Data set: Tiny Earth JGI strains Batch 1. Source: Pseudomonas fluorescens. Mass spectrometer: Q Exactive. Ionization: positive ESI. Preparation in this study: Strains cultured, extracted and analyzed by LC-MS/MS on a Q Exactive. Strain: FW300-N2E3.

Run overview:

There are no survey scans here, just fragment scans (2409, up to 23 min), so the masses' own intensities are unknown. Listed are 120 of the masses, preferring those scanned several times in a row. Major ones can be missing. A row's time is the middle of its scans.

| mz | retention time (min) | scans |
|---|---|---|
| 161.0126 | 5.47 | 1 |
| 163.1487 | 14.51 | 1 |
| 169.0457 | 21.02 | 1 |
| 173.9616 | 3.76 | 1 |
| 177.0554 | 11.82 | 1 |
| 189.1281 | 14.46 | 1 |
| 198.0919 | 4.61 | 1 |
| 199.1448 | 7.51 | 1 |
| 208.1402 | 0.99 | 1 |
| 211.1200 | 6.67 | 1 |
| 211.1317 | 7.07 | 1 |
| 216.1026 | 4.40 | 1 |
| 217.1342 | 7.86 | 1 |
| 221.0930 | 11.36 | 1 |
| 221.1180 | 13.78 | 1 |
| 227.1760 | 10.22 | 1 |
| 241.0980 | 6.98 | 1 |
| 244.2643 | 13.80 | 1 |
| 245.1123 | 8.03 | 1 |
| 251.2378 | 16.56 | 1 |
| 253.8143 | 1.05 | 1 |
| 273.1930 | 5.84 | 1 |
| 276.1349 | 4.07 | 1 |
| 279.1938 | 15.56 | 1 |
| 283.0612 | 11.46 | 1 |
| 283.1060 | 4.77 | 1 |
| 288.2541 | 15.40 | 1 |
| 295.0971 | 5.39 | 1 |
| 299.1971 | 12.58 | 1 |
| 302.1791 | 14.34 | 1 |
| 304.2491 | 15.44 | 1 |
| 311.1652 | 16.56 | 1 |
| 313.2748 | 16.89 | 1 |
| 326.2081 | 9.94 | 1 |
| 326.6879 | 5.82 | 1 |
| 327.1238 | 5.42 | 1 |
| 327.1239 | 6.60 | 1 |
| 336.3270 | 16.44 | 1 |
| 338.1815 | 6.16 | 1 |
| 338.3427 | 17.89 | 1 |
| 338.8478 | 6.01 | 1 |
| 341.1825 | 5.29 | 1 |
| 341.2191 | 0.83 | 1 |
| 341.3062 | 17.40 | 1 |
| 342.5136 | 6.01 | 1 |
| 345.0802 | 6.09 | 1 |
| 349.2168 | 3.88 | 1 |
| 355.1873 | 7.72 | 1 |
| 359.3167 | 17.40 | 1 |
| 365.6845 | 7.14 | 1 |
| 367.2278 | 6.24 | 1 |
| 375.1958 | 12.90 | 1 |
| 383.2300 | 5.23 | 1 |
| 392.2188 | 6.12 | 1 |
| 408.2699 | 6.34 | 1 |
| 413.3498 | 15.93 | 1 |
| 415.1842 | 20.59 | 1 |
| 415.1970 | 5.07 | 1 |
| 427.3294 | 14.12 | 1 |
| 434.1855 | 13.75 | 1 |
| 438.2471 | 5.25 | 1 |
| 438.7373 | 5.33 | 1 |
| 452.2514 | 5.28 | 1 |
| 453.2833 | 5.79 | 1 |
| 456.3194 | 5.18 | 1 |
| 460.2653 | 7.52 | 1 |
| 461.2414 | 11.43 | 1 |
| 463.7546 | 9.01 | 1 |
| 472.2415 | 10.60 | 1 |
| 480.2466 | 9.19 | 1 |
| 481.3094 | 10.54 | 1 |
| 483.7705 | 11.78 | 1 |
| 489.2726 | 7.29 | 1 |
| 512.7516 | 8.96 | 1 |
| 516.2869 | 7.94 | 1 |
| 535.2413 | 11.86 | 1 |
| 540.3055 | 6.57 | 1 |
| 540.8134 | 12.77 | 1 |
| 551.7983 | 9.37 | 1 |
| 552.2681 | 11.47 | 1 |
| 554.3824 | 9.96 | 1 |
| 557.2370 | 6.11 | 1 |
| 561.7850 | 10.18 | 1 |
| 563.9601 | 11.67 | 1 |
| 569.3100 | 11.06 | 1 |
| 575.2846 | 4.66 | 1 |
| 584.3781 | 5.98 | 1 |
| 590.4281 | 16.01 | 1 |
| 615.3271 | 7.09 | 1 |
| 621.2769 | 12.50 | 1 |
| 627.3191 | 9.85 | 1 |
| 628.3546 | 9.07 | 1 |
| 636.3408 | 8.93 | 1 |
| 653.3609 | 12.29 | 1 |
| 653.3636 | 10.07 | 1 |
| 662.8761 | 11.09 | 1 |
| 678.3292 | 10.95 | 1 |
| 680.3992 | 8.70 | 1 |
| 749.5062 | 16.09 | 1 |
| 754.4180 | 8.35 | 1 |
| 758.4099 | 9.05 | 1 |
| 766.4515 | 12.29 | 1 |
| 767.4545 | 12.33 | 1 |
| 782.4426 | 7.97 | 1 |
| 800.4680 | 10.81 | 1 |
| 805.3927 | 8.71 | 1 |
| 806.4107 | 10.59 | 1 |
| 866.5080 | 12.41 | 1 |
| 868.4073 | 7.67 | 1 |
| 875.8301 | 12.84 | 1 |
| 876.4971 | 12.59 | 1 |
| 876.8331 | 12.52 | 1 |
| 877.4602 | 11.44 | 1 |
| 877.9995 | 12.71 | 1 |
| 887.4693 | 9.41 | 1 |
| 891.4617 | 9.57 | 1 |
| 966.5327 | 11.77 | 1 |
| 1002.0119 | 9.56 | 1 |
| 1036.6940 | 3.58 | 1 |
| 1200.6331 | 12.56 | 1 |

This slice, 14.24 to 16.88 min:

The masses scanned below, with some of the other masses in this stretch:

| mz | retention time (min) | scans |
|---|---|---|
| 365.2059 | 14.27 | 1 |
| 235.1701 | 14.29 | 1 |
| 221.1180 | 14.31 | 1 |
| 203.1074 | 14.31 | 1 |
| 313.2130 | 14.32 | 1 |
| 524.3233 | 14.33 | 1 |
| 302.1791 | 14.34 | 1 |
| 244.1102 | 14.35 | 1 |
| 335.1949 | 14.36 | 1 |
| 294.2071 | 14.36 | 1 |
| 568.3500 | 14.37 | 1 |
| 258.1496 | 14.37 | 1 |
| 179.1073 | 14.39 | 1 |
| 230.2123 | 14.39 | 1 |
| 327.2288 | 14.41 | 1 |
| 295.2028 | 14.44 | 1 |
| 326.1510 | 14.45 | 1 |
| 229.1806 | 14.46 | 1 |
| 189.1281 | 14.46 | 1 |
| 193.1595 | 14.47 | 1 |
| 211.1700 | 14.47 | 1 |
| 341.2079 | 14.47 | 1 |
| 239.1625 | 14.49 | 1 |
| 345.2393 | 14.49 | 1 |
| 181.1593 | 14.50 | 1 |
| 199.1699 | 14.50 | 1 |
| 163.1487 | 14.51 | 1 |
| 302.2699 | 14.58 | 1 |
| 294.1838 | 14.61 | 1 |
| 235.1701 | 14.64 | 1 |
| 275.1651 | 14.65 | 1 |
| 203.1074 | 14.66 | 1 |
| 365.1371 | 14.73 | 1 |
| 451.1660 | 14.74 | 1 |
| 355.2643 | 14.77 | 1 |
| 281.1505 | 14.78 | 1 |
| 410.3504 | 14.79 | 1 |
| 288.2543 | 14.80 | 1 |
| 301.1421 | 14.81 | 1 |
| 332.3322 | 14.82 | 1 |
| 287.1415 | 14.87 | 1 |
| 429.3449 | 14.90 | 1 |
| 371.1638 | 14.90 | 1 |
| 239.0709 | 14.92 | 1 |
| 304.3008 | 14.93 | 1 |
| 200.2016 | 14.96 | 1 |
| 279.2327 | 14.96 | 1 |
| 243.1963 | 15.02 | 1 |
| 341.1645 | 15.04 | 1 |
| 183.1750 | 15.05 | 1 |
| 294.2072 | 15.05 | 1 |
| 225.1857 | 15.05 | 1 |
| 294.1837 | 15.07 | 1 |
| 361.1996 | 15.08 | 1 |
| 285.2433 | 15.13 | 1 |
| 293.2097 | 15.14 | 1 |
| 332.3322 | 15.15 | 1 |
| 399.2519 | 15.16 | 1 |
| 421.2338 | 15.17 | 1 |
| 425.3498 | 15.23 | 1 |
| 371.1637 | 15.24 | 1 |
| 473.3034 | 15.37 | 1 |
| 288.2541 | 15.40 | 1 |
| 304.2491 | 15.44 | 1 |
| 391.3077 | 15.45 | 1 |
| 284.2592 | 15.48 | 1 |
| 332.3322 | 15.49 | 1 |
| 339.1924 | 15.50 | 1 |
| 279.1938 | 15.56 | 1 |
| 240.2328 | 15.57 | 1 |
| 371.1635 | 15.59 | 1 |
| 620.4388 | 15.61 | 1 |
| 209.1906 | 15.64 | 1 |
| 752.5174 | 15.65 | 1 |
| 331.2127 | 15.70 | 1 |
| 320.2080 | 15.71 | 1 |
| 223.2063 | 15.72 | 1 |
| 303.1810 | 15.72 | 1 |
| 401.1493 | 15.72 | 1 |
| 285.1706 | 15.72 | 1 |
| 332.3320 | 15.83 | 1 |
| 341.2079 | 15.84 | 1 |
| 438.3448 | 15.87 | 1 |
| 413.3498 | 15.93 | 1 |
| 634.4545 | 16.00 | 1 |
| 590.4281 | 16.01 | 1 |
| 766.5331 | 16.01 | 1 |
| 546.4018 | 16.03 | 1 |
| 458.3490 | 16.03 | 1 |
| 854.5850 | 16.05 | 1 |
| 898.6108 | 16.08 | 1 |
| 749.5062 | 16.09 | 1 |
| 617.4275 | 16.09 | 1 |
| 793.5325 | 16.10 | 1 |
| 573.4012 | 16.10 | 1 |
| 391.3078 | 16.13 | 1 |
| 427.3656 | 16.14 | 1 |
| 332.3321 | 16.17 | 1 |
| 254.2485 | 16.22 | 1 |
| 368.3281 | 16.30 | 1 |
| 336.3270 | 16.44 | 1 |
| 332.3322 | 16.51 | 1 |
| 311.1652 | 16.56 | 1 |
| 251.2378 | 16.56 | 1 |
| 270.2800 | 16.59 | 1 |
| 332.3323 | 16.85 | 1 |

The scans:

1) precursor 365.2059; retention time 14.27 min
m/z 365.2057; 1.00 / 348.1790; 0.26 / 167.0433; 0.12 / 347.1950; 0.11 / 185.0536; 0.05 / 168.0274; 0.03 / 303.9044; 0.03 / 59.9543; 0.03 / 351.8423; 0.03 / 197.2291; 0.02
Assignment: Ion formula probably C17H30N2NaO5+.
Annotated peaks: 365.2057 C17H30N2NaO5+ precursor | 348.1790 C17H27NNaO5+ (NH3 lost) | 347.1950 C17H28N2NaO4+ (H2O lost) | 185.0536 C5H10N2NaO4+ (C12H20O lost) | 168.0274 C5H7NNaO4+ (C12H23NO lost) | 167.0433 C5H8N2NaO3+ (C12H22O2 lost)

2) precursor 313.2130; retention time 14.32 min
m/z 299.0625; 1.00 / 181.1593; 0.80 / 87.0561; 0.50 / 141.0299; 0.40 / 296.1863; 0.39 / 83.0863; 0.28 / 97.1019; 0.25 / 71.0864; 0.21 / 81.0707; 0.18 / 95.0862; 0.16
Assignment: Precursor loses NH3 to 296.1863. Small ions: 141.0299 C5H5N2O3+, 97.1019 C7H13+, 95.0862 C7H11+, 87.0561 C3H7N2O+, 83.0863 C6H11+. No formula scored well. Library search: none.

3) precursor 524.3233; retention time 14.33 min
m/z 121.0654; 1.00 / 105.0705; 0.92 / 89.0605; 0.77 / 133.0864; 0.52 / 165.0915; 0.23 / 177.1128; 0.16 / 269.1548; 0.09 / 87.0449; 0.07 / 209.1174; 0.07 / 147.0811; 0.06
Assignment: Ion formula probably C28H46NO8+.
Annotated peaks: 269.1548 C18H21O2+ | 209.1174 C12H17O3+ | 165.0915 C10H13O2+ | 147.0811 C10H11O+ | 121.0654 C8H9O+ | 105.0705 C8H9+ | 87.0449 C4H7O2+

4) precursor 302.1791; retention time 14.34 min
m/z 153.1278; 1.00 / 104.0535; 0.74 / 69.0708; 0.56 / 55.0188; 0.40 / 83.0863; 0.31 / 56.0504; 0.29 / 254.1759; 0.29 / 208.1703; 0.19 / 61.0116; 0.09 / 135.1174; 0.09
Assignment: Tentatively the lipid FA 10:1 amide of methionine (C15H27NO3S, [M+H]+).
Annotated peaks: 254.1759 C14H24NO3+ (CH4S lost) | 208.1703 C13H22NO+ (C2H6O2S lost) | 153.1278 C10H17O+ (C5H11NO2S lost) | 135.1174 C10H15+ (C5H13NO3S lost) | 104.0535 C4H10NS+ (C11H18O3 lost) | 83.0863 C6H11+ | 69.0708 C5H9+ | 61.0116 C2H5S+ | 56.0504 C3H6N+ | 55.0188 C3H3O+

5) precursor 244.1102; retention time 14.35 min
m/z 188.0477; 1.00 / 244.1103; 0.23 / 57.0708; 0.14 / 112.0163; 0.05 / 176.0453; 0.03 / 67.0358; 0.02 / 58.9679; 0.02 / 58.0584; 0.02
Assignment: Precursor loses C4H8 to 188.0477. Ranked ion formulas (unconfirmed): C11H19NO3P+, score 0.43. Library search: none.

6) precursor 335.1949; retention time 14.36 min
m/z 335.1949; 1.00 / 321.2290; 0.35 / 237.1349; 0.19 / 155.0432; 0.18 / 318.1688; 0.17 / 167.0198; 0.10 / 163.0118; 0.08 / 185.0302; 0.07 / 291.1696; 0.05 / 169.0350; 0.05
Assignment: Ion formula probably C16H28N2NaO4+.
Annotated peaks: 335.1949 C16H28N2NaO4+ precursor | 318.1688 C16H25NNaO4+ (NH3 lost) | 291.1696 C14H24N2NaO3+ (C2H4O lost) | 163.0118 C5H4N2NaO3+ (C11H24O lost) | 155.0432 C4H8N2NaO3+ (C12H20O lost)

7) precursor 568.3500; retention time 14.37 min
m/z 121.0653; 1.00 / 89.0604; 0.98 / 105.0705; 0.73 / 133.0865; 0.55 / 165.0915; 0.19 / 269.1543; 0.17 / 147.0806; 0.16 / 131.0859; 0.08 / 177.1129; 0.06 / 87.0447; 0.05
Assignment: Likely formula C30H46O9 ([M+NH4]+, ion C30H50NO9+).
Annotated peaks: 269.1543 C18H21O2+ | 177.1129 C8H17O4+ | 165.0915 C10H13O2+ | 147.0806 C10H11O+ | 133.0865 C6H13O3+ | 131.0859 C10H11+ | 121.0653 C8H9O+ | 105.0705 C8H9+ | 89.0604 C4H9O2+ | 87.0447 C4H7O2+
Candidates for C30H46O9 [M+NH4]+, with the chance of each: CC(c1ccccc1)c1ccc(OCCOCCOCCOCCOCCOCCOCCOCCO)cc1 (in silico): 10% | something else: 90%

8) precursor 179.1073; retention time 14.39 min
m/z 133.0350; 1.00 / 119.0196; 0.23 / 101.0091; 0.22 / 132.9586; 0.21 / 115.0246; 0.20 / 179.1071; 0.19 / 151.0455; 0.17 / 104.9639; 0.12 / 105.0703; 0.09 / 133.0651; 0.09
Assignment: Ion formula probably C11H15O2+. Much of the strong signal is not assigned to this ion.

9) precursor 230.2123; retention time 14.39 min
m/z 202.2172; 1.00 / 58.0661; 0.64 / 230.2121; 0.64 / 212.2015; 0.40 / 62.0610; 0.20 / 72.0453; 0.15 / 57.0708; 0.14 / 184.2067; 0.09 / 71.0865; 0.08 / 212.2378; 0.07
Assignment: Likely formula C13H27NO2 ([M+H]+, ion C13H28NO2+).
Annotated peaks: 230.2121 C13H28NO2+ precursor | 212.2015 C13H26NO+ (H2O lost) | 202.2172 C12H28NO+ (CO lost) | 184.2067 C12H26N+ (CH2O2 lost) | 72.0453 C3H6NO+ (C10H22O lost) | 71.0865 C5H11+ (C8H17NO2 lost) | 62.0610 C2H8NO+ (C11H20O lost) | 58.0661 C3H8N+ (C10H20O2 lost) | 57.0708 C4H9+ (C9H19NO2 lost)

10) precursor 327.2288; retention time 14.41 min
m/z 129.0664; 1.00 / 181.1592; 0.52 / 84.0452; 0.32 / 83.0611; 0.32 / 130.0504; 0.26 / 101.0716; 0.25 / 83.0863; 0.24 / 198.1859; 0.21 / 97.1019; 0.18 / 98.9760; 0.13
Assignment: Ion formula C17H31N2O4+; adduct and structure open. Likely class: Carboxylic acids and derivatives.
Annotated peaks: 198.1859 C12H24NO+ (C5H7NO3 lost) | 181.1592 C12H21O+ (C5H10N2O3 lost) | 130.0504 C5H8NO3+ (C12H23NO lost) | 129.0664 C5H9N2O2+ (C12H22O2 lost) | 101.0716 C4H9N2O+ | 97.1019 C7H13+ | 84.0452 C4H6NO+ | 83.0863 C6H11+ | 83.0611 C4H7N2+

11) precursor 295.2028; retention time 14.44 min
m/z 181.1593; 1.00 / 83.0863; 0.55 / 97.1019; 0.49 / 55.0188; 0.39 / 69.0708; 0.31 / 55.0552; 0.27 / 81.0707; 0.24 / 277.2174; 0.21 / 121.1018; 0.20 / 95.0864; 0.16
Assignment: Ion formula probably C16H27N2O3+. Another ion of the same compound would help confirm this.
Annotated peaks: 181.1593 C12H21O+ (C4H6N2O2 lost) | 121.1018 C9H13+ (C7H14N2O3 lost) | 97.1019 C7H13+ (C9H14N2O3 lost) | 95.0864 C7H11+ | 83.0863 C6H11+ | 81.0707 C6H9+ | 69.0708 C5H9+ | 55.0552 C4H7+ | 55.0188 C3H3O+

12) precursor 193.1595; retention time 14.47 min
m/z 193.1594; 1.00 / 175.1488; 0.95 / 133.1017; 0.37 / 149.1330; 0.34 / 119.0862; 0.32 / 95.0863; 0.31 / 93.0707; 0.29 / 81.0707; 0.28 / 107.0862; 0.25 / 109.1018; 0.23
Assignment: Ion formula C13H21O+; adduct and structure open.
Annotated peaks: 193.1594 C13H21O+ precursor | 175.1488 C13H19+ (H2O lost) | 149.1330 C11H17+ (C2H4O lost) | 133.1017 C10H13+ (C3H8O lost) | 119.0862 C9H11+ (C4H10O lost) | 109.1018 C8H13+ (C5H8O lost) | 107.0862 C8H11+ (C5H10O lost) | 95.0863 C7H11+ (C6H10O lost) | 93.0707 C7H9+ (C6H12O lost) | 81.0707 C6H9+ (C7H12O lost)

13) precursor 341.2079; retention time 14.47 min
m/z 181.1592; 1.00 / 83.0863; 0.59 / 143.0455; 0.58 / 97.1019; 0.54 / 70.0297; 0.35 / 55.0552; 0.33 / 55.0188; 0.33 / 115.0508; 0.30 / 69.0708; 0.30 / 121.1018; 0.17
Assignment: Ion formula probably C17H29N2O5+.
Annotated peaks: 181.1592 C12H21O+ (C5H8N2O4 lost) | 143.0455 C5H7N2O3+ (C12H22O2 lost) | 121.1018 C9H13+ | 115.0508 C4H7N2O2+ | 97.1019 C7H13+ | 83.0863 C6H11+ | 70.0297 C3H4NO+ | 69.0708 C5H9+ | 55.0552 C4H7+ | 55.0188 C3H3O+

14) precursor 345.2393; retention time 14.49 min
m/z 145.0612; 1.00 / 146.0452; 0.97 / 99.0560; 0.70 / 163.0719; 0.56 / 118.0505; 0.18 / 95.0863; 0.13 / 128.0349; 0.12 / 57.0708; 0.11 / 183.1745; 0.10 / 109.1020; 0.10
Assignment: Likely formula C17H32N2O5 ([M+H]+, ion C17H33N2O5+). Likely class: Carboxylic acids and derivatives.
Annotated peaks: 183.1745 C12H23O+ (C5H10N2O4 lost) | 163.0719 C5H11N2O4+ (C12H22O lost) | 146.0452 C5H8NO4+ (C12H25NO lost) | 145.0612 C5H9N2O3+ | 128.0349 C5H6NO3+ | 118.0505 C4H8NO3+ | 109.1020 C8H13+ | 99.0560 C4H7N2O+ | 95.0863 C7H11+ | 57.0708 C4H9+
Candidates for C17H32N2O5 [M+H]+, with the chance of each: CCCCCCCCCCCC(=O)NC(CC(O)C(N)=O)C(=O)O (in silico): 19% | 2-(2-dodecanoylhydrazinyl)pentanedioic acid, CCCCCCCCCCCC(=O)NNC(CCC(=O)O)C(=O)O: 3% | CCCCCCCCCCCC(=O)NC(C(=O)O)C(O)CC(N)=O (in silico): 3% | something else: 75%

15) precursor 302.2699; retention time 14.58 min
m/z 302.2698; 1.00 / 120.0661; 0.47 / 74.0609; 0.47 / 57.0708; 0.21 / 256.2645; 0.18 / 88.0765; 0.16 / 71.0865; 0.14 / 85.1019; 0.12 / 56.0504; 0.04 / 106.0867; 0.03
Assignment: Likely formula C17H35NO3 ([M+H]+, ion C17H36NO3+).
Annotated peaks: 302.2698 C17H36NO3+ precursor | 256.2645 C16H34NO+ (CH2O2 lost) | 120.0661 C4H10NO3+ (C13H26 lost) | 106.0867 C4H12NO2+ (C13H24O lost) | 88.0765 C4H10NO+ | 85.1019 C6H13+ | 74.0609 C3H8NO+ | 71.0865 C5H11+ | 57.0708 C4H9+ | 56.0504 C3H6N+

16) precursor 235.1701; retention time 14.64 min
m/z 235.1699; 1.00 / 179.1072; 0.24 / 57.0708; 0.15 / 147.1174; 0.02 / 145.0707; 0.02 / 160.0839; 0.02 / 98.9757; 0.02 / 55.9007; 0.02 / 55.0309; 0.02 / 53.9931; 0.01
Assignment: Likely formula C15H22O2 ([M+H]+, ion C15H23O2+).
Annotated peaks: 235.1699 C15H23O2+ precursor | 179.1072 C11H15O2+ (C4H8 lost) | 147.1174 C11H15+ (C4H8O2 lost) | 57.0708 C4H9+ (C11H14O2 lost)
Candidates for C15H22O2 [M+H]+, with the chance of each: 3,5-Ditert-butyl-4-hydroxybenzaldehyde, CC(C)(C)c1cc(C=O)cc(C(C)(C)C)c1O: 40% | 3,5-Di-tert-butylsalicylaldehyde, CC(C)(C)c1cc(C=O)c(O)c(C(C)(C)C)c1: 7% | something else: 53%

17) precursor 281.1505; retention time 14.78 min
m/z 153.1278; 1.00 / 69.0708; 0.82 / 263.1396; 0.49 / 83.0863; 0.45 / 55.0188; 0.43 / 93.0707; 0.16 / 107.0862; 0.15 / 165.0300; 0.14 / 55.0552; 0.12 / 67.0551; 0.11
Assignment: Ion formula C14H21N2O4+; adduct and structure open.
Annotated peaks: 263.1396 C14H19N2O3+ (H2O lost) | 165.0300 C7H5N2O3+ (C7H16O lost) | 153.1278 C10H17O+ (C4H4N2O3 lost) | 107.0862 C8H11+ (C6H10N2O4 lost) | 93.0707 C7H9+ (C7H12N2O4 lost) | 83.0863 C6H11+ (C8H10N2O4 lost) | 69.0708 C5H9+ | 67.0551 C5H7+ | 55.0552 C4H7+ | 55.0188 C3H3O+

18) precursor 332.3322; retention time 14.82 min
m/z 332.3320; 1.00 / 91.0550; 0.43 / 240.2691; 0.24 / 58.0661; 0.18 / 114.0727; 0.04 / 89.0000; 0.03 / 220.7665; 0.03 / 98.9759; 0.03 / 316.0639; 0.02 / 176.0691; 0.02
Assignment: [M]+ of C23H42N: Benzyl-dimethyl-tetradecylammonium, CCCCCCCCCCCCCC[N+](C)(C)Cc1ccccc1, or an isomer much like it.
Annotated peaks: 332.3320 C23H42N+ precursor | 240.2691 C16H34N+ (C7H8 lost) | 91.0550 C7H7+ | 58.0661 C3H8N+

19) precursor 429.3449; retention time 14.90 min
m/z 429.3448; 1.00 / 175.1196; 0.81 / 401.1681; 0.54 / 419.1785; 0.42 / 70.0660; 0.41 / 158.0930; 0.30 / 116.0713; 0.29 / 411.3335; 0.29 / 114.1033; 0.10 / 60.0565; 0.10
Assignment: Likely formula C22H44N4O4 ([M+H]+, ion C22H45N4O4+).
Annotated peaks: 429.3448 C22H45N4O4+ precursor | 411.3335 C22H43N4O3+ (H2O lost) | 175.1196 C6H15N4O2+ | 158.0930 C6H12N3O2+ | 116.0713 C5H10NO2+ | 114.1033 C5H12N3+ | 70.0660 C4H8N+

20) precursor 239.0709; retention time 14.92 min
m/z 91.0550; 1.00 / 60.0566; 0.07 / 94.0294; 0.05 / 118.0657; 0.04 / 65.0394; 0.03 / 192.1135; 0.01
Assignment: Ion formula C15H11O3+; adduct and structure open.
Annotated peaks: 91.0550 C7H7+ (C8H4O3 lost)

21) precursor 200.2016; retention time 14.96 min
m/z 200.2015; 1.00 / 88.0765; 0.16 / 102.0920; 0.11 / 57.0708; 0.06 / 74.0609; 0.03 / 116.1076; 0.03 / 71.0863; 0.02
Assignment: Likely formula C12H25NO ([M+H]+, ion C12H26NO+).
Annotated peaks: 200.2015 C12H26NO+ precursor | 116.1076 C6H14NO+ (C6H12 lost) | 102.0920 C5H12NO+ (C7H14 lost) | 88.0765 C4H10NO+ (C8H16 lost) | 74.0609 C3H8NO+ (C9H18 lost) | 71.0863 C5H11+ (C7H15NO lost) | 57.0708 C4H9+ (C8H17NO lost)
Candidates for C12H25NO [M+H]+, with the chance of each: Dodecanamide, CCCCCCCCCCCC(N)=O: 38% | N,N-Dimethyldecanamide, CCCCCCCCCC(=O)N(C)C: 6% | something else: 56%

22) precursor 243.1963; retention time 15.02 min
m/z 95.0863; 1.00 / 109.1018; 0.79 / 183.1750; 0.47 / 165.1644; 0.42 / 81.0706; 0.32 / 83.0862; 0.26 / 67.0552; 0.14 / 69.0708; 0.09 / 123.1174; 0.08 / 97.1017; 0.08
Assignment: Ion formula C14H27O3+; adduct and structure open.
Annotated peaks: 183.1750 C12H23O+ (C2H4O2 lost) | 165.1644 C12H21+ (C2H6O3 lost) | 123.1174 C9H15+ (C5H12O3 lost) | 109.1018 C8H13+ (C6H14O3 lost) | 97.1017 C7H13+ (C7H14O3 lost) | 95.0863 C7H11+ (C7H16O3 lost) | 83.0862 C6H11+ (C8H16O3 lost) | 81.0706 C6H9+ (C8H18O3 lost) | 69.0708 C5H9+ (C9H18O3 lost) | 67.0552 C5H7+ (C9H20O3 lost)
Candidates for C14H26O3 [M+H]+, with the chance of each: [(Z)-12-hydroxydodec-9-enyl] acetate, CC(=O)OCCCCCCCCC=CCCO: 15% | something else: 85%

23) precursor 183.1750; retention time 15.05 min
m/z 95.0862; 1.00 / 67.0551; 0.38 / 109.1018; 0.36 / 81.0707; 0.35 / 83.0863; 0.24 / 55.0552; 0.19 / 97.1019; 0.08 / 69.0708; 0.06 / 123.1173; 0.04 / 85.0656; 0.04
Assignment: Ion formula C12H23O+; adduct and structure open.
Annotated peaks: 123.1173 C9H15+ (C3H8O lost) | 109.1018 C8H13+ (C4H10O lost) | 97.1019 C7H13+ (C5H10O lost) | 95.0862 C7H11+ (C5H12O lost) | 85.0656 C5H9O+ (C7H14 lost) | 83.0863 C6H11+ (C6H12O lost) | 81.0707 C6H9+ (C6H14O lost) | 69.0708 C5H9+ (C7H14O lost) | 67.0551 C5H7+ (C7H16O lost) | 55.0552 C4H7+ (C8H16O lost)
Candidates for C12H22O [M+H]+, with the chance of each: dodec-6-en-2-one, CCCCCC=CCCCC(C)=O: 5% | something else: 95%

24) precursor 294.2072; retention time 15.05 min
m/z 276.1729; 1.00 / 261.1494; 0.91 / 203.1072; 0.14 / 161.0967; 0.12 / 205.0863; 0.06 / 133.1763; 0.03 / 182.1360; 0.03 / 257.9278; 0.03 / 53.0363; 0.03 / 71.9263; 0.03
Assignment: Ion formula C17H28NO3+; adduct and structure open. Another ion of the same compound would help confirm this.
Annotated peaks: 276.1729 C17H24O3+• | 161.0967 C11H13O+ (C6H15NO2 lost)

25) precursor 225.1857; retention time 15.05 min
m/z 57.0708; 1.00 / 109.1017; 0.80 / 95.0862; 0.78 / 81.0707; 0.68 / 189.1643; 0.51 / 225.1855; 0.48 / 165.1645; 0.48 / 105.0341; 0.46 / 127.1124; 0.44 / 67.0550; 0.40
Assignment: Ion formula C14H25O2+; adduct and structure open.
Annotated peaks: 225.1855 C14H25O2+ precursor | 189.1643 C14H21+ (2 H2O lost) | 165.1645 C12H21+ (C2H4O2 lost) | 127.1124 C8H15O+ (C6H10O lost) | 109.1017 C8H13+ (C6H12O2 lost) | 95.0862 C7H11+ (C7H14O2 lost) | 81.0707 C6H9+ (C8H16O2 lost) | 67.0550 C5H7+ (C9H18O2 lost) | 57.0708 C4H9+ (C10H16O2 lost)

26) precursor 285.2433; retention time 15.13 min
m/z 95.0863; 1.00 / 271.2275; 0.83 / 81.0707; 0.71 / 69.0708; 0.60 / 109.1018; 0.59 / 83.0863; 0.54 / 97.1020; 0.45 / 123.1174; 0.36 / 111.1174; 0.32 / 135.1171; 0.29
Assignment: Likely formula C17H32O3 ([M+H]+, ion C17H33O3+).
Annotated peaks: 271.2275 C16H31O3+ (CH2 lost) | 135.1171 C10H15+ | 123.1174 C9H15+ (C8H18O3 lost) | 111.1174 C8H15+ (C9H18O3 lost) | 109.1018 C8H13+ (C9H20O3 lost) | 97.1020 C7H13+ (C10H20O3 lost) | 95.0863 C7H11+ (C10H22O3 lost) | 83.0863 C6H11+ | 81.0707 C6H9+ | 69.0708 C5H9+
Candidates for C17H32O3 [M+H]+, with the chance of each: methyl 12-oxohexadecanoate, CCCCC(=O)CCCCCCCCCCC(=O)OC: 10% | methyl 11-oxohexadecanoate, CCCCCC(=O)CCCCCCCCCC(=O)OC: 3% | something else: 87%

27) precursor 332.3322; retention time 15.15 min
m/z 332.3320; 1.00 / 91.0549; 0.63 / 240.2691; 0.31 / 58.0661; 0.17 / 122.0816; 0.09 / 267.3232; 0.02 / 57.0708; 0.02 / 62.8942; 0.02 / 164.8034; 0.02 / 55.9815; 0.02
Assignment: [M]+ of C23H42N: Benzyl-dimethyl-tetradecylammonium, CCCCCCCCCCCCCC[N+](C)(C)Cc1ccccc1, or an isomer much like it. Likely class: Benzene and substituted derivatives.
Annotated peaks: 332.3320 C23H42N+ precursor | 240.2691 C16H34N+ (C7H8 lost) | 91.0549 C7H7+ | 58.0661 C3H8N+

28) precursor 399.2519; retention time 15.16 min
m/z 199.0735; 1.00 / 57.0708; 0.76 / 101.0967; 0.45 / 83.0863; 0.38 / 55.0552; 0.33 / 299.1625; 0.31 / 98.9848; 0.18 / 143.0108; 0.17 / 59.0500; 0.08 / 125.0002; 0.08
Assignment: [M+H]+ of C18H39O7P: Tri(butoxyethyl)phosphate, CCCCOCCOP(=O)(OCCOCCCC)OCCOCCCC. Likely class: Organic phosphoric acids and derivatives.
Annotated peaks: 299.1625 C12H28O6P+ (C6H12O lost) | 199.0735 C6H16O5P+ | 143.0108 C2H8O5P+ | 125.0002 C2H6O4P+ | 101.0967 C6H13O+ | 98.9848 H4O4P+ | 83.0863 C6H11+ | 59.0500 C3H7O+ | 57.0708 C4H9+ | 55.0552 C4H7+
Candidates for C18H39O7P [M+H]+, with the chance of each: Tri(butoxyethyl)phosphate, CCCCOCCOP(=O)(OCCOCCCC)OCCOCCCC: 97% | something else: 3%

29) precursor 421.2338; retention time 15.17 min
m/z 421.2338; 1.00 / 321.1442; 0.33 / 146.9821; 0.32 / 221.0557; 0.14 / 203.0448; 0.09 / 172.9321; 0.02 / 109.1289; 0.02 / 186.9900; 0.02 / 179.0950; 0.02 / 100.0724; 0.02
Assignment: Elutes with scan 28, and together they fit one molecule, C18H39O7P, as [M+H]+ there and [M+Na]+ here. [M+Na]+ of C18H39O7P: Tri(butoxyethyl)phosphate, CCCCOCCOP(=O)(OCCOCCCC)OCCOCCCC. Another ion of the same compound would help confirm this.
Annotated peaks: 421.2338 C18H39NaO7P+ precursor | 321.1442 C12H27NaO6P+ (C6H12O lost) | 221.0557 C6H15NaO5P+ | 203.0448 C6H13NaO4P+ | 146.9821 C2H5NaO4P+

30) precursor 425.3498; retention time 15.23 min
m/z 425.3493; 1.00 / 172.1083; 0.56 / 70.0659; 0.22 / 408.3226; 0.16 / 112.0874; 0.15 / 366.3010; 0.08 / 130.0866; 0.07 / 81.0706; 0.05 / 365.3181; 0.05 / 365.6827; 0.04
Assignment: Likely formula C23H44N4O3 ([M+H]+, ion C23H45N4O3+).
Annotated peaks: 425.3493 C23H45N4O3+ precursor | 408.3226 C23H42N3O3+ (NH3 lost) | 366.3010 C22H40NO3+ (CH5N3 lost) | 365.3181 C22H41N2O2+ (CH4N2O lost) | 172.1083 C7H14N3O2+ | 130.0866 C6H12NO2+ | 112.0874 C5H10N3+ | 81.0706 C6H9+ | 70.0659 C4H8N+

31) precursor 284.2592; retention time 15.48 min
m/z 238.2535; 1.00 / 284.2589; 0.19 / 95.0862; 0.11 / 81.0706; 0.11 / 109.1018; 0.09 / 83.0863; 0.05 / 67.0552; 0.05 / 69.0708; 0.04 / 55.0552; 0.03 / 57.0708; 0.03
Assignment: Likely formula C17H33NO2 ([M+H]+, ion C17H34NO2+).
Annotated peaks: 284.2589 C17H34NO2+ precursor | 238.2535 C16H32N+ (CH2O2 lost) | 109.1018 C8H13+ (C9H21NO2 lost) | 95.0862 C7H11+ (C10H23NO2 lost) | 83.0863 C6H11+ | 81.0706 C6H9+ | 67.0552 C5H7+
Candidates for C17H33NO2 [M+H]+, with the chance of each: CCCCCCCCCCCC1CCCC(C(=O)O)N1 (in silico): 9% | CCCCCCC=CCCCCCCCC(N)C(=O)O (in silico): 8% | 5-dodecylpyrrolidine-2-carboxylic acid, CCCCCCCCCCCCC1CCC(C(=O)O)N1: 8% | something else: 75%

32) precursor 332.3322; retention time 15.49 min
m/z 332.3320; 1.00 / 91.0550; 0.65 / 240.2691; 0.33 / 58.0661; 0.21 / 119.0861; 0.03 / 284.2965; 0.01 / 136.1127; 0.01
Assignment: [M]+ of C23H42N: Benzyl-dimethyl-tetradecylammonium, CCCCCCCCCCCCCC[N+](C)(C)Cc1ccccc1, or an isomer much like it.
Annotated peaks: 332.3320 C23H42N+ precursor | 240.2691 C16H34N+ (C7H8 lost) | 119.0861 C9H11+ | 91.0550 C7H7+ | 58.0661 C3H8N+

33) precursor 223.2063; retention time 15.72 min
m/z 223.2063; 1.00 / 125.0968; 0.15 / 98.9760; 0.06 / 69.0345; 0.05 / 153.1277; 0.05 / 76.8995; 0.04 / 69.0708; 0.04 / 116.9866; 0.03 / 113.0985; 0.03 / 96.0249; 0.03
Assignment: Ion formula C15H27O+; adduct and structure open.
Annotated peaks: 223.2063 C15H27O+ precursor | 153.1277 C10H17O+ (C5H10 lost) | 125.0968 C8H13O+ (C7H14 lost) | 69.0708 C5H9+ (C10H18O lost) | 69.0345 C4H5O+ (C11H22 lost)
Candidates for C15H26O [M+H]+, with the chance of each: Valeranone, CC(C)C1CCC2(C)CCCC(=O)C2(C)C1: 17% | 2-(2,5-dimethylhex-4-en-2-yl)-5-methylcyclohexan-1-one, CC(C)=CCC(C)(C)C1CCC(C)CC1=O: 11% | 6,9-Pentadecadien-2-one, CCCCCC=CCC=CCCCC(C)=O: 10% | something else: 62%

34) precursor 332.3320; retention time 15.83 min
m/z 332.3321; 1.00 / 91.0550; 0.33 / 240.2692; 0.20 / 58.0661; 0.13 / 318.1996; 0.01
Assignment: [M]+ of C23H42N: Benzyl-dimethyl-tetradecylammonium, CCCCCCCCCCCCCC[N+](C)(C)Cc1ccccc1, or an isomer much like it.
Annotated peaks: 332.3321 C23H42N+ precursor | 240.2692 C16H34N+ (C7H8 lost) | 91.0550 C7H7+ | 58.0661 C3H8N+

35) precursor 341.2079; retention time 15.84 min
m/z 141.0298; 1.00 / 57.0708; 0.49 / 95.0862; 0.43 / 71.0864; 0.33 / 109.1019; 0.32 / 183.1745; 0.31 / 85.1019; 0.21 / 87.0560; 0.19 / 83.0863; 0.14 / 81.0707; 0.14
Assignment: Ion formula probably C17H29N2O5+.
Annotated peaks: 183.1745 C12H23O+ (C5H6N2O4 lost) | 141.0298 C5H5N2O3+ | 109.1019 C8H13+ | 95.0862 C7H11+ | 87.0560 C3H7N2O+ | 85.1019 C6H13+ | 83.0863 C6H11+ | 81.0707 C6H9+ | 71.0864 C5H11+ | 57.0708 C4H9+

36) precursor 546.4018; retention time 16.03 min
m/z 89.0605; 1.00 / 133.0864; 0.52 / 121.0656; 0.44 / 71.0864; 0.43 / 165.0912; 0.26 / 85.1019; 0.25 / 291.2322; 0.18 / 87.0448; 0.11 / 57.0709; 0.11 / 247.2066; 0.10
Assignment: Likely formula C29H52O8 ([M+NH4]+, ion C29H56NO8+). Likely class: Phenol ethers.
Annotated peaks: 291.2322 C19H31O2+ | 247.2066 C17H27O+ | 165.0912 C10H13O2+ | 121.0656 C8H9O+ | 87.0448 C4H7O2+ | 85.1019 C6H13+ | 71.0864 C5H11+ | 57.0709 C4H9+
Candidates for C29H52O8 [M+NH4]+, with the chance of each: CCCCCCCCCc1ccc(OCCOCCOCCOCCOCCOCCOCCO)cc1: 49% | CCCCCCC(C)(C)c1ccc(OCCOCCOCCOCCOCCOCCOCCO)cc1: 6% | CCC(C)CCC(CC)c1ccc(OCCOCCOCCOCCOCCOCCOCCO)cc1: 5% | CC(C)CCCCCCc1ccc(OCCOCCOCCOCCOCCOCCOCCO)cc1: 3% | something else: 37%

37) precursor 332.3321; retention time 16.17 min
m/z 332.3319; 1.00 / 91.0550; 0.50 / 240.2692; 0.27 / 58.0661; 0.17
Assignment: [M]+ of C23H42N: Benzyl-dimethyl-tetradecylammonium, CCCCCCCCCCCCCC[N+](C)(C)Cc1ccccc1, or an isomer much like it.
Annotated peaks: 332.3319 C23H42N+ precursor | 240.2692 C16H34N+ (C7H8 lost) | 91.0550 C7H7+ | 58.0661 C3H8N+

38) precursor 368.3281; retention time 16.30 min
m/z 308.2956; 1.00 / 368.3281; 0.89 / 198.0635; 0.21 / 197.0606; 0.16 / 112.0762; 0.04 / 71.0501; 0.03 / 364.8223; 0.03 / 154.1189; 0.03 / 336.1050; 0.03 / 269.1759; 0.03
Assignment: Ranked ion formulas (unconfirmed): C21H42N3O2+, score 0.26. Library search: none.

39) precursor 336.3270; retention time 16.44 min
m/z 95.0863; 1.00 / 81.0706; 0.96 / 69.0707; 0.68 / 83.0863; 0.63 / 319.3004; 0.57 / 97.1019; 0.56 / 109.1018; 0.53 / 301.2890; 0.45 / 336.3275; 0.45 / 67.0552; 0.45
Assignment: Ion formula C22H42NO+; adduct and structure open.
Annotated peaks: 336.3275 C22H42NO+ precursor | 319.3004 C22H39O+ (NH3 lost) | 109.1018 C8H13+ | 97.1019 C7H13+ | 95.0863 C7H11+ | 83.0863 C6H11+ | 81.0706 C6H9+ | 69.0707 C5H9+ | 67.0552 C5H7+

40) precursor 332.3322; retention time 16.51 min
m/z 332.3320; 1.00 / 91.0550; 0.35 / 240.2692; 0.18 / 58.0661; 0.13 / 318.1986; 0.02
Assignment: [M]+ of C23H42N: Benzyl-dimethyl-tetradecylammonium, CCCCCCCCCCCCCC[N+](C)(C)Cc1ccccc1, or an isomer much like it. Likely class: Benzene and substituted derivatives.
Annotated peaks: 332.3320 C23H42N+ precursor | 240.2692 C16H34N+ (C7H8 lost) | 91.0550 C7H7+ | 58.0661 C3H8N+

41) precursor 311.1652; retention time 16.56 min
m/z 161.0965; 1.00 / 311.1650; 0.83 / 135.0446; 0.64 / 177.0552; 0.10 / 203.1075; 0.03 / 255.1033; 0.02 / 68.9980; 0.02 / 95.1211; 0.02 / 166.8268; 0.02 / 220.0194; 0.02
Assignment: C20H22O3, seen as [M+H]+. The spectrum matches Avobenzone, c1cc(OC)ccc1C(=O)CC(=O)c1ccc(C(C)(C)C)cc1 (MSI level 2).
Annotated peaks: 311.1650 C20H23O3+ precursor | 255.1033 C16H15O3+ (C4H8 lost) | 203.1075 C13H15O2+ (C7H8O lost) | 177.0552 C10H9O3+ (C10H14 lost) | 161.0965 C11H13O+ (C9H10O2 lost) | 135.0446 C8H7O2+ methylenedioxybenzyl or methoxybenzoyl

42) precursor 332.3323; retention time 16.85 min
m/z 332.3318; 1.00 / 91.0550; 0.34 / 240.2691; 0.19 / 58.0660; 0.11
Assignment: [M]+ of C23H42N: Benzyl-dimethyl-tetradecylammonium, CCCCCCCCCCCCCC[N+](C)(C)Cc1ccccc1, or an isomer much like it.
Annotated peaks: 332.3318 C23H42N+ precursor | 240.2691 C16H34N+ (C7H8 lost) | 91.0550 C7H7+ | 58.0660 C3H8N+

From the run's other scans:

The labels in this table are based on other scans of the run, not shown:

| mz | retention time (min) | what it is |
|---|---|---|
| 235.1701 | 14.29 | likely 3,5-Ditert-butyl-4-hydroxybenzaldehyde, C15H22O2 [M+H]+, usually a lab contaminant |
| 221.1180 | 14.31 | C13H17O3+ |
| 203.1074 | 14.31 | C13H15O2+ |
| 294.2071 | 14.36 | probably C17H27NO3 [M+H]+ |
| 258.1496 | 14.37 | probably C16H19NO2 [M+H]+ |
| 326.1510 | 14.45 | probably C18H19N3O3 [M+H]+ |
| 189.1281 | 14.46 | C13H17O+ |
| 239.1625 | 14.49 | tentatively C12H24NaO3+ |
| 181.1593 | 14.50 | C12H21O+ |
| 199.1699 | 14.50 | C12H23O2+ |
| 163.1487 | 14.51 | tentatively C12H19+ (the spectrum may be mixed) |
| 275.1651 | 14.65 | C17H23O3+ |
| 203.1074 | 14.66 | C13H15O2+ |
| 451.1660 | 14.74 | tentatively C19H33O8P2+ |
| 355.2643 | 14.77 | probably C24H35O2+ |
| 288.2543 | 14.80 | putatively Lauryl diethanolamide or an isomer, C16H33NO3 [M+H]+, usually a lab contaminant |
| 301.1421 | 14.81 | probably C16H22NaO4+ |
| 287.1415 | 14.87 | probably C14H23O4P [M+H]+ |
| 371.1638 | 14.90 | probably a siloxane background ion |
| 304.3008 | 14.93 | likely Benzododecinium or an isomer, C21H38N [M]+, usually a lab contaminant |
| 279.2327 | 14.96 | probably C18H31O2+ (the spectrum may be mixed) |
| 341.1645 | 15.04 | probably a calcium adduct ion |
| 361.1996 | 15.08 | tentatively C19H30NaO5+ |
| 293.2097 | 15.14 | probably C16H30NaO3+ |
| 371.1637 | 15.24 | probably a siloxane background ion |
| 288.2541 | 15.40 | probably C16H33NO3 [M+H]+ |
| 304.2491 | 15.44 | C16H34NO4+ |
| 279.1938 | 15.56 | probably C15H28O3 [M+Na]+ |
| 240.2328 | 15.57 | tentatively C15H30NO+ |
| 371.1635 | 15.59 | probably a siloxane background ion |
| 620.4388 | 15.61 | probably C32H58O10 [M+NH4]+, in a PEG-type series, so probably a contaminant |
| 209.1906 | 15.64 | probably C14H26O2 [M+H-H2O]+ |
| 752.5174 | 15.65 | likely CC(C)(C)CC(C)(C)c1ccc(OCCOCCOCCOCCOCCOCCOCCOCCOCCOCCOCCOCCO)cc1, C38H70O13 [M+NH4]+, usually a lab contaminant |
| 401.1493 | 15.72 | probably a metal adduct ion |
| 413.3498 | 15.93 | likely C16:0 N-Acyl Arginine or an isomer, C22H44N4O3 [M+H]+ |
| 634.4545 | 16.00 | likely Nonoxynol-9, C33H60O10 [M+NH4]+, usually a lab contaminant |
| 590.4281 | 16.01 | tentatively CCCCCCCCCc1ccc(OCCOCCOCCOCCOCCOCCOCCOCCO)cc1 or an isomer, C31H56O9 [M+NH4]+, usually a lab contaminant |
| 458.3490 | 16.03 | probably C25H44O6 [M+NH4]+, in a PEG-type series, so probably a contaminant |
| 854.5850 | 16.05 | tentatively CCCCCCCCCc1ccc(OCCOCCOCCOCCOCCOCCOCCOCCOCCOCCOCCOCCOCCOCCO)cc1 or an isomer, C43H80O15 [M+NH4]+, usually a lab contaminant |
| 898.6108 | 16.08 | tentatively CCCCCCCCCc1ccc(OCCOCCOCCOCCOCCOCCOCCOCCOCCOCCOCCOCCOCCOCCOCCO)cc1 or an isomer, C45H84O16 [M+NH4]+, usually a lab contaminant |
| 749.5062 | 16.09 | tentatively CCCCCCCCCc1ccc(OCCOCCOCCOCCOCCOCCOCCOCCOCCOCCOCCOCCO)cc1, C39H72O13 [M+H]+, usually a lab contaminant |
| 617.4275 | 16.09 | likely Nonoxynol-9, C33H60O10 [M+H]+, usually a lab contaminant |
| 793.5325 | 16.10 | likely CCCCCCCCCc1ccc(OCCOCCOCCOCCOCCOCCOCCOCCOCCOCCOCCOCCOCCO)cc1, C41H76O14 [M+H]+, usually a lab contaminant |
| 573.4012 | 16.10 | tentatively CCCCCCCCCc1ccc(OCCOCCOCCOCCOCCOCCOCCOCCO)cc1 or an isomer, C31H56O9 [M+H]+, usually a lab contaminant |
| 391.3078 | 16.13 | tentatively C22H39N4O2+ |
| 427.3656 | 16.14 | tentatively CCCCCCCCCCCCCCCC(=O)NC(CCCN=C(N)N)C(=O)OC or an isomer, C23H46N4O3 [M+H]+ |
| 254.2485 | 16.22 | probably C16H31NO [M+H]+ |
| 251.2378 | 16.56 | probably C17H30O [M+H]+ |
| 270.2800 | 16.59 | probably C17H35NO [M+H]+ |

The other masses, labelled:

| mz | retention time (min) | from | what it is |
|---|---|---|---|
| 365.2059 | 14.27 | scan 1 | tentatively C17H30N2NaO5+ |
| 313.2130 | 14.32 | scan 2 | unknown |
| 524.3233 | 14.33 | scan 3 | tentatively C28H46NO8+ |
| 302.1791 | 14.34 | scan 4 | tentatively FA 10:1 amide of methionine, C15H27NO3S [M+H]+ |
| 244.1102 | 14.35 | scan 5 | unknown |
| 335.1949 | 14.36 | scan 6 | tentatively C16H28N2NaO4+ |
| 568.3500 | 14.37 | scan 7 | probably C30H46O9 [M+NH4]+ |
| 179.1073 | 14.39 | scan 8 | tentatively C11H15O2+ (the spectrum may be mixed) |
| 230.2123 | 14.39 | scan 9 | probably C13H27NO2 [M+H]+ |
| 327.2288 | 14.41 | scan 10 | C17H31N2O4+ |
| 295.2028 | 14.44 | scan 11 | tentatively C16H27N2O3+ |
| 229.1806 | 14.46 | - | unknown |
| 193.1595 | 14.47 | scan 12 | C13H21O+ |
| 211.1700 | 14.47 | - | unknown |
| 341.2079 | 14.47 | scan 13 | tentatively C17H29N2O5+ |
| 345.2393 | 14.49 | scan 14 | probably C17H32N2O5 [M+H]+ |
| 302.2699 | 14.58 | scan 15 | probably C17H35NO3 [M+H]+ |
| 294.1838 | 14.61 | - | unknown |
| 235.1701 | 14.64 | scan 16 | probably C15H22O2 [M+H]+ |
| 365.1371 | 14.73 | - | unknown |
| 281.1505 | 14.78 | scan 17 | C14H21N2O4+ |
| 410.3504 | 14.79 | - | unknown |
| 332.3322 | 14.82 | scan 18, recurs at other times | Benzyl-dimethyl-tetradecylammonium or an isomer, C23H42N [M]+, usually a lab contaminant (perhaps background, or a peak's tail) |
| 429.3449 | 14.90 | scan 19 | probably C22H44N4O4 [M+H]+ |
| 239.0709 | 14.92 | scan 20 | C15H11O3+ |
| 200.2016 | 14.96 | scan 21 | probably C12H25NO [M+H]+ |
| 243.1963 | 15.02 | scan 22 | C14H27O3+ |
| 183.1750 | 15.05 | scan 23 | C12H23O+ |
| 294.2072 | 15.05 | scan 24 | probably C17H28NO3+ |
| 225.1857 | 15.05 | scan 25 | C14H25O2+ |
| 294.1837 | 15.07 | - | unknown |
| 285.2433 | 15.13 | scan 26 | probably C17H32O3 [M+H]+ |
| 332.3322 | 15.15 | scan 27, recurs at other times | Benzyl-dimethyl-tetradecylammonium or an isomer, C23H42N [M]+, usually a lab contaminant (perhaps background, or a peak's tail) |
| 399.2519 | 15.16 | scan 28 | Tri(butoxyethyl)phosphate, C18H39O7P [M+H]+, usually a lab contaminant |
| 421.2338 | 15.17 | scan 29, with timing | probably [M+Na]+ of the molecule that gives 399.2519 (Tri(butoxyethyl)phosphate), usually a lab contaminant |
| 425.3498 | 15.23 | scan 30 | probably C23H44N4O3 [M+H]+ |
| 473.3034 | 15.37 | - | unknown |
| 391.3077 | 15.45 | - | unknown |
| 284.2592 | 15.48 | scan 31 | probably C17H33NO2 [M+H]+ |
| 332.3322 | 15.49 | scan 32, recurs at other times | Benzyl-dimethyl-tetradecylammonium or an isomer, C23H42N [M]+, usually a lab contaminant (perhaps background, or a peak's tail) |
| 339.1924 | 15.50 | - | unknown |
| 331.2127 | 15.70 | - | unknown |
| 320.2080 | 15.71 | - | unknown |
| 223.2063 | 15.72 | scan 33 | C15H27O+ |
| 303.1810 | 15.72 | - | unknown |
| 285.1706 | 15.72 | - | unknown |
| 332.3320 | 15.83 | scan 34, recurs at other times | Benzyl-dimethyl-tetradecylammonium or an isomer, C23H42N [M]+, usually a lab contaminant (perhaps background, or a peak's tail) |
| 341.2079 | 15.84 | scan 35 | tentatively C17H29N2O5+ |
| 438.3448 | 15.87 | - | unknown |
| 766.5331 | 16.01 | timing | probably [M+NH4]+ of the molecule that gives 749.5062 (C39H72O13), usually a lab contaminant |
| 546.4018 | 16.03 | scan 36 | probably C29H52O8 [M+NH4]+, in a PEG-type series, so probably a contaminant |
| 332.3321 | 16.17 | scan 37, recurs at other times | Benzyl-dimethyl-tetradecylammonium or an isomer, C23H42N [M]+, usually a lab contaminant (perhaps background, or a peak's tail) |
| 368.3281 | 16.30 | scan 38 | unknown |
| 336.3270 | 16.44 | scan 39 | C22H42NO+ |
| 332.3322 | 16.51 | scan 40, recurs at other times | Benzyl-dimethyl-tetradecylammonium or an isomer, C23H42N [M]+, usually a lab contaminant (perhaps background, or a peak's tail) |
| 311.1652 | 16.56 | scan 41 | putatively Avobenzone, C20H22O3 [M+H]+ |
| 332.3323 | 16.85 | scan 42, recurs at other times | Benzyl-dimethyl-tetradecylammonium or an isomer, C23H42N [M]+, usually a lab contaminant (perhaps background, or a peak's tail) |

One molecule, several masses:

- At 15.16 min, 2 masses probably come from one molecule, Tri(butoxyethyl)phosphate (C18H39O7P), usually a lab contaminant: 399.2519 [M+H]+ and 421.2338 [M+Na]+.
- At 16.09 min, 2 masses probably come from one molecule, tentatively CCCCCCCCCc1ccc(OCCOCCOCCOCCOCCOCCOCCOCCOCCOCCOCCOCCO)cc1 (C39H72O13), usually a lab contaminant: 749.5062 [M+H]+ and 766.5331 [M+NH4]+.